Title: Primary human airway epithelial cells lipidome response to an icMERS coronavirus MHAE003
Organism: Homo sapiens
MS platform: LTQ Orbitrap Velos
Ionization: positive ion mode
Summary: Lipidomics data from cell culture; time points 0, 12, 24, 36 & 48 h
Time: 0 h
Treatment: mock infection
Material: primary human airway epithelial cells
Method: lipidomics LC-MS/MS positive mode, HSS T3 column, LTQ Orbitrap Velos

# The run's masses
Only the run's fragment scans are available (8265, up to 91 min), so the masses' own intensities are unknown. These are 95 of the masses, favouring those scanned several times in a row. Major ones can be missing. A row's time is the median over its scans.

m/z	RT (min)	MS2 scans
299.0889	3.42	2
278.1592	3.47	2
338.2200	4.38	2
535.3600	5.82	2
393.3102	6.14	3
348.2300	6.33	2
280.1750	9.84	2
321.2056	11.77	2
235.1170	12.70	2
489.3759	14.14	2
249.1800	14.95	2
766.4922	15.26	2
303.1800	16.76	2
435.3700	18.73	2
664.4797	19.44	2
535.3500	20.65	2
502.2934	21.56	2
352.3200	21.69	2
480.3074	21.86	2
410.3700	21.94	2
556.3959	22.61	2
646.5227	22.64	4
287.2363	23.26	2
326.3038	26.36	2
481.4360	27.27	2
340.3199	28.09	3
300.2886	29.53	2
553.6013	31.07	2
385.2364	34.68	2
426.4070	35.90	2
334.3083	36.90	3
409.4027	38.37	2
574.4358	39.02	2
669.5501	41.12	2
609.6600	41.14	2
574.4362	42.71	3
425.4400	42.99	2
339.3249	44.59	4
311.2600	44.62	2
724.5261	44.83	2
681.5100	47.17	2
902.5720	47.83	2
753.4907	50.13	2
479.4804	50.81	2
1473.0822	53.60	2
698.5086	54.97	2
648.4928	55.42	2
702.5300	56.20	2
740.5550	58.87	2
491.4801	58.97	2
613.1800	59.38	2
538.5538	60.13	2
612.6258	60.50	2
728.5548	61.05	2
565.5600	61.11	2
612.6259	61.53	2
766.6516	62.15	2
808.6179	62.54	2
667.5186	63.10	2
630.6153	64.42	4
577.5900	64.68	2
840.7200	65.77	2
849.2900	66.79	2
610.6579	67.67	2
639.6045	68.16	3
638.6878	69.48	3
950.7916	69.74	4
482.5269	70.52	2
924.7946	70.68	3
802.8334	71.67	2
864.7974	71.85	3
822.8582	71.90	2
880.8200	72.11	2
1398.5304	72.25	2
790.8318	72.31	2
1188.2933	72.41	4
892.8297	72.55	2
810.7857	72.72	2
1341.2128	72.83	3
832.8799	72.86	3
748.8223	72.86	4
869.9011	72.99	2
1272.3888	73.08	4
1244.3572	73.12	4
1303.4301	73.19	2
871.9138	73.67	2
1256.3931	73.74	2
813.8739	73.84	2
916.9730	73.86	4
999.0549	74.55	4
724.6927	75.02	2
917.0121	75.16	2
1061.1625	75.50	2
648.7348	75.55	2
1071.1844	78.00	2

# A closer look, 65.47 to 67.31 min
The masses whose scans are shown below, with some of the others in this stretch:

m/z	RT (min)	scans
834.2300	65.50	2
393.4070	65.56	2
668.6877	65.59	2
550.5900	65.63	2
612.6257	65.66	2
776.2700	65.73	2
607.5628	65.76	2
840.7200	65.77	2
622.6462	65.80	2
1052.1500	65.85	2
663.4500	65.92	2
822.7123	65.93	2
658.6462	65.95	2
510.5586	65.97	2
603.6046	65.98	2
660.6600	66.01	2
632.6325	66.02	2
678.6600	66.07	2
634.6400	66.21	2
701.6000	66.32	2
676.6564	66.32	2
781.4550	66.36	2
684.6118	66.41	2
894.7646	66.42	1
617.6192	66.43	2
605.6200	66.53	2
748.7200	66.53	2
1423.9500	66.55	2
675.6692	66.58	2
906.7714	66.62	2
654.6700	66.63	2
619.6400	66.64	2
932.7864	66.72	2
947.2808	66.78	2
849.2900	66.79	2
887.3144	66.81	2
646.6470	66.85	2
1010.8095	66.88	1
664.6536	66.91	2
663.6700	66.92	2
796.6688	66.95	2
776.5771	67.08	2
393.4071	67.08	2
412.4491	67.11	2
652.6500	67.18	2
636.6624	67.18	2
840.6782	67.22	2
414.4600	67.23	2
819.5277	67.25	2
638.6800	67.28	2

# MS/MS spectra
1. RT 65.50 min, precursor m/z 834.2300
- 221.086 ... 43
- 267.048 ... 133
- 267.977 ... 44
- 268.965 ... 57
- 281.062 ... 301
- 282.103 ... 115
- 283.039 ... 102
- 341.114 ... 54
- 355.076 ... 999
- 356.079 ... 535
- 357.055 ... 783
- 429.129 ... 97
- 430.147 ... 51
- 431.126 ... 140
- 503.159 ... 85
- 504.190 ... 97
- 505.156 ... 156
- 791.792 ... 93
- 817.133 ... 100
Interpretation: Reads as siloxane background ion. A better scan would help confirm this.

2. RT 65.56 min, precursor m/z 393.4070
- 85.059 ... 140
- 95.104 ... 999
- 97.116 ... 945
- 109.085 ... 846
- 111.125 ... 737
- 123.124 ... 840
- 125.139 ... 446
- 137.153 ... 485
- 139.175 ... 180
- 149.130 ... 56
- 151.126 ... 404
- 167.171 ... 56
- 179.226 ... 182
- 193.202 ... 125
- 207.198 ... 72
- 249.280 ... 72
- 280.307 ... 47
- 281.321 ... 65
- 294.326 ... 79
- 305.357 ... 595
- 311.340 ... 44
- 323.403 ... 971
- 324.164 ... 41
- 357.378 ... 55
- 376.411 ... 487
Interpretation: Composition C27H53O+; not identified further. A better scan would help confirm this. Some main peaks are unassigned, so the spectrum may be mixed.

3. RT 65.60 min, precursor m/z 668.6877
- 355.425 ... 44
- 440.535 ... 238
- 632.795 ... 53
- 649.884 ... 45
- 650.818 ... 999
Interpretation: Reads as inorganic or metal-containing ion.

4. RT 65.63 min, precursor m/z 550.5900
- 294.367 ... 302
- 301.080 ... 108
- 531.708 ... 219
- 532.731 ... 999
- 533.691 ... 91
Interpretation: Composition C37H76NO+; not identified further. A better scan would help confirm this.

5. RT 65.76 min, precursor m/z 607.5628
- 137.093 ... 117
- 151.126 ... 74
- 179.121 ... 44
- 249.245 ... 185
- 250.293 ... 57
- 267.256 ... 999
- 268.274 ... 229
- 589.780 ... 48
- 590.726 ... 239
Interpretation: Composition C39H75O4+; not identified further. A better scan would help confirm this.

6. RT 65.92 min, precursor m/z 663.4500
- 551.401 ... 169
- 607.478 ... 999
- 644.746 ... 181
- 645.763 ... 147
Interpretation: Composition C42H64O4P+; not identified further. A better scan would help confirm this.

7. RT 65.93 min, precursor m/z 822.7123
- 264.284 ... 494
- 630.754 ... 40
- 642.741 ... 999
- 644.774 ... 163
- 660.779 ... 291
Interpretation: Composition C50H96NO7+; not identified further. A better scan would help confirm this. Some main peaks are unassigned, so the spectrum may be mixed.

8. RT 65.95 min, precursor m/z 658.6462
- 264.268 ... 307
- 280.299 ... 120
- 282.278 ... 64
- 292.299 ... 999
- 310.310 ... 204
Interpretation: Level 3: Cer 44:2;O2 | C44H85NO3 | [M+H-H2O]+.
Peak formulas, by exact mass:
- 264.268: C18H34N+
- 280.299: C19H38N+
- 282.278: C18H36NO+
- 292.299: C20H38N+
- 310.310: C20H40NO+

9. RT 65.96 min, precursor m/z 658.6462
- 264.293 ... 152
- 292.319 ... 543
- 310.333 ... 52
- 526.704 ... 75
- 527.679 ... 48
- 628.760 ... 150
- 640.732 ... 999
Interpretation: Composition C44H84NO2+; not identified further. A better scan would help confirm this. Some main peaks are unassigned, so the spectrum may be mixed.

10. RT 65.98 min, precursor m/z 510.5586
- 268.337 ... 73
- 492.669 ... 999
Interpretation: Composition C34H72NO+; not identified further. A better scan would help confirm this.

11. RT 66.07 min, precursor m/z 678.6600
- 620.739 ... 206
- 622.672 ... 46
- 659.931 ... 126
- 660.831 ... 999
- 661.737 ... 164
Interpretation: Reads as inorganic or metal-containing ion.

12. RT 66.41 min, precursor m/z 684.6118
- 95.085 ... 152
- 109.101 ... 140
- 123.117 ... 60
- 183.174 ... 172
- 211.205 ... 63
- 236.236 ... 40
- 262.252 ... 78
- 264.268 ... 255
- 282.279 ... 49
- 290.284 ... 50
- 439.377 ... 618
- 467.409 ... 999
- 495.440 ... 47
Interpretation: Composition C41H82NO6+; not identified further.
Peak formulas, by exact mass:
- 95.085: C7H11+
- 109.101: C8H13+
- 123.117: C9H15+
- 183.174: C12H23O+
- 211.205: C14H27O+
- 236.236: C16H30N+
- 262.252: C18H32N+
- 264.268: C18H34N+
- 282.279: C18H36NO+
- 290.284: C20H36N+
- 439.377: C27H51O4+
- 467.409: C29H55O4+
- 495.440: C31H59O4+

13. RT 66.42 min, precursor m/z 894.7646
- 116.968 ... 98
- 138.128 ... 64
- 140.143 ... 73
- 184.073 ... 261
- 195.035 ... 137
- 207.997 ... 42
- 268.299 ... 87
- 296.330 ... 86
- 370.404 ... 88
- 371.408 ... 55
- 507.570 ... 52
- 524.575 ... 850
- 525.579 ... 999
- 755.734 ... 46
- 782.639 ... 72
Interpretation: Small ions: 140.143 C9H18N+, 138.128 C9H16N+.

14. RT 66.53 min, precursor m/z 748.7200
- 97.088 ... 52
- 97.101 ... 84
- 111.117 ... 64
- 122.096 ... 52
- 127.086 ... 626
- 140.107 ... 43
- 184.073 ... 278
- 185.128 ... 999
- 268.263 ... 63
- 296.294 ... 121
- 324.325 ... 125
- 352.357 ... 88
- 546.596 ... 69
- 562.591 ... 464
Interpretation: Small ions: 122.096 C8H12N+, 111.117 C8H15+, 97.101 C7H13+.

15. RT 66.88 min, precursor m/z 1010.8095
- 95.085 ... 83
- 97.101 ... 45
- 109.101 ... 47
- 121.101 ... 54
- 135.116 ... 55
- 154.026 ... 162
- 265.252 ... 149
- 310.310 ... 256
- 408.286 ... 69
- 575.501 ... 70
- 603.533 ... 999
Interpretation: Likely formula C59H112NO9P ([M+H]+, ion C59H113NO9P+).
Possible structures for C59H112NO9P [M+H]+ (probability):
- CCCCCCCCC=CCCCCCCCC(=O)OCC(COP(=O)(O)OCCNC(=O)CCCCCCCCCCCCCCCCC)OC(=O)CCCCCCCC=CCCCCCCCC, p=0.44
- something else, p=0.56
Peak formulas, by exact mass:
- 95.085: C7H11+
- 97.101: C7H13+
- 109.101: C8H13+
- 121.101: C9H13+
- 135.116: C10H15+
- 154.026: C3H9NO4P+
- 265.252: C18H33O+
- 310.310: C20H40NO+
- 408.286: C20H43NO5P+
- 575.501: C37H67O4+
- 603.533: C39H71O4+

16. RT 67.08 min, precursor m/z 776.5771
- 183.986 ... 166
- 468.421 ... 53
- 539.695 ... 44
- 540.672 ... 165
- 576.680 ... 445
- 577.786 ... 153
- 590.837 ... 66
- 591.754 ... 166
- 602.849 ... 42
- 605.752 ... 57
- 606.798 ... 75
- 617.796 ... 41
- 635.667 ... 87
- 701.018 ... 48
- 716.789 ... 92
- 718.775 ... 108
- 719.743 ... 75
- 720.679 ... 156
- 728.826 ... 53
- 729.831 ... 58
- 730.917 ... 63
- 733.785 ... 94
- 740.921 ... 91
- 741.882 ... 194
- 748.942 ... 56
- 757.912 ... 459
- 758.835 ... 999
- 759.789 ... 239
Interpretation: Ion formula probably C42H83NO9P+. A better scan would help confirm this. Some main peaks are unassigned, so the spectrum may be mixed.

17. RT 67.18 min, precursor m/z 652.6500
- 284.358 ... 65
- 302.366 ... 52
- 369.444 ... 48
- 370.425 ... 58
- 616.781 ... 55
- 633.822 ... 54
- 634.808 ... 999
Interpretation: Reads as inorganic or metal-containing ion.

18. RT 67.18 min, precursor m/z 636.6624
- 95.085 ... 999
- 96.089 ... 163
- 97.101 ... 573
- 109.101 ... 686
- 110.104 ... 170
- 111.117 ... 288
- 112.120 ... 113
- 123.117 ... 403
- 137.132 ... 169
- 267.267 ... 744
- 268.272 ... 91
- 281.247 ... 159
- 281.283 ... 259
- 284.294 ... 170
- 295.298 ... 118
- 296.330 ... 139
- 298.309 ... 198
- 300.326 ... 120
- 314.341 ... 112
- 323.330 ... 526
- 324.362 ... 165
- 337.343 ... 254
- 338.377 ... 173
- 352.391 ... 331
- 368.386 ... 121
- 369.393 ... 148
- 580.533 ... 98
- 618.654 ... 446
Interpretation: Composition C42H86NO2+; not identified further.
Peak formulas, by exact mass:
- 95.085: C7H11+
- 97.101: C7H13+
- 109.101: C8H13+
- 111.117: C8H15+
- 123.117: C9H15+
- 137.132: C10H17+
- 267.267: C18H35O+
- 281.247: C18H33O2+
- 281.283: C19H37O+
- 284.294: C18H38NO+
- 295.298: C20H39O+
- 296.330: C20H42N+
- 298.309: C19H40NO+
- 300.326: C19H42NO+
- 314.341: C20H44NO+
- 323.330: C22H43O+
- 324.362: C22H46N+
- 338.377: C23H48N+
- 352.391: C24H50N+
- 368.386: C24H50NO+
- 618.654: C42H84NO+ (loss of H2O)

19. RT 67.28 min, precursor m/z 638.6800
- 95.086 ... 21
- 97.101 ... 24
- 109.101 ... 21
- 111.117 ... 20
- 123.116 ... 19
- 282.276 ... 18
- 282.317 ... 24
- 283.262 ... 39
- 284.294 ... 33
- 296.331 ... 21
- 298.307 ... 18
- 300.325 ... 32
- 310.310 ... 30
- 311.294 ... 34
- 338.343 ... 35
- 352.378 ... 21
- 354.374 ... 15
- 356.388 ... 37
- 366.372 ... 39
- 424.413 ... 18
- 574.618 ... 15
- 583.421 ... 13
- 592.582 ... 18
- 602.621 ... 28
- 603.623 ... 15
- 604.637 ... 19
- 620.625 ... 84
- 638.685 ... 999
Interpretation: Small ions: 123.116 C9H15+, 111.117 C8H15+, 109.101 C8H13+, 97.101 C7H13+, 95.086 C7H11+.

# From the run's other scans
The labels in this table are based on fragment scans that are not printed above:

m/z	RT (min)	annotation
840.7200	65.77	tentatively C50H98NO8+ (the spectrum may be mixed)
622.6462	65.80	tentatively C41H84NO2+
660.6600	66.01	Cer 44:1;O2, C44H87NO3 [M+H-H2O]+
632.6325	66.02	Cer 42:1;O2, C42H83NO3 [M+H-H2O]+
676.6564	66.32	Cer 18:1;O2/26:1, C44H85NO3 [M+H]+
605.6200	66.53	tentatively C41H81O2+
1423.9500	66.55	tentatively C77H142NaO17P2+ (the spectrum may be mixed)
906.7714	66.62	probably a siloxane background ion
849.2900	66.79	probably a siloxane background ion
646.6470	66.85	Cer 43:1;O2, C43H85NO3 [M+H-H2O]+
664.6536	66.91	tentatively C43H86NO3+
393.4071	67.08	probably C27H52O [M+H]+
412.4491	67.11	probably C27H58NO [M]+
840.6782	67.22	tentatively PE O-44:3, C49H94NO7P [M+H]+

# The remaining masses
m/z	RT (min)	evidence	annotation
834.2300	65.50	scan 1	probably a siloxane background ion
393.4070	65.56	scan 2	probably C27H53O+ (the spectrum may be mixed)
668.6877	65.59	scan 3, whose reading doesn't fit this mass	unknown
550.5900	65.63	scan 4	probably C37H76NO+
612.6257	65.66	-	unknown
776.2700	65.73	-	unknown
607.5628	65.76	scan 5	probably C39H75O4+
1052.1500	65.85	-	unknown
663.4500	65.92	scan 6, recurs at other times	probably C42H64O4P+ (perhaps background, or a peak's tail)
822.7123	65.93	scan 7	probably C50H96NO7+ (the spectrum may be mixed)
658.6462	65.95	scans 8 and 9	Cer 44:2;O2, C44H85NO3 [M+H-H2O]+
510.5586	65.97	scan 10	probably C34H72NO+
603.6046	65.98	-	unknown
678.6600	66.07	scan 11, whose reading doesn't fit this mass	unknown
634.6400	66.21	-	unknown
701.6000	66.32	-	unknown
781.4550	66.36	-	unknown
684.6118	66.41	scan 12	C41H82NO6+
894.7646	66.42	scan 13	unknown
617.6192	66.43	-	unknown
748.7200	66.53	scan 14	unknown
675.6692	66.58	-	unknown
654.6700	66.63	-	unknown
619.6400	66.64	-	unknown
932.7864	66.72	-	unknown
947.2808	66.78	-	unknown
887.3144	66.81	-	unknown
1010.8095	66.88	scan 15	probably C59H112NO9P [M+H]+
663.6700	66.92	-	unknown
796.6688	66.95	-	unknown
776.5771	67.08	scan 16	tentatively C42H83NO9P+ (the spectrum may be mixed)
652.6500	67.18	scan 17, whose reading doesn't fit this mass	unknown
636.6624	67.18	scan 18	C42H86NO2+
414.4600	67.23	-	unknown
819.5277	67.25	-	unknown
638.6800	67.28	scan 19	unknown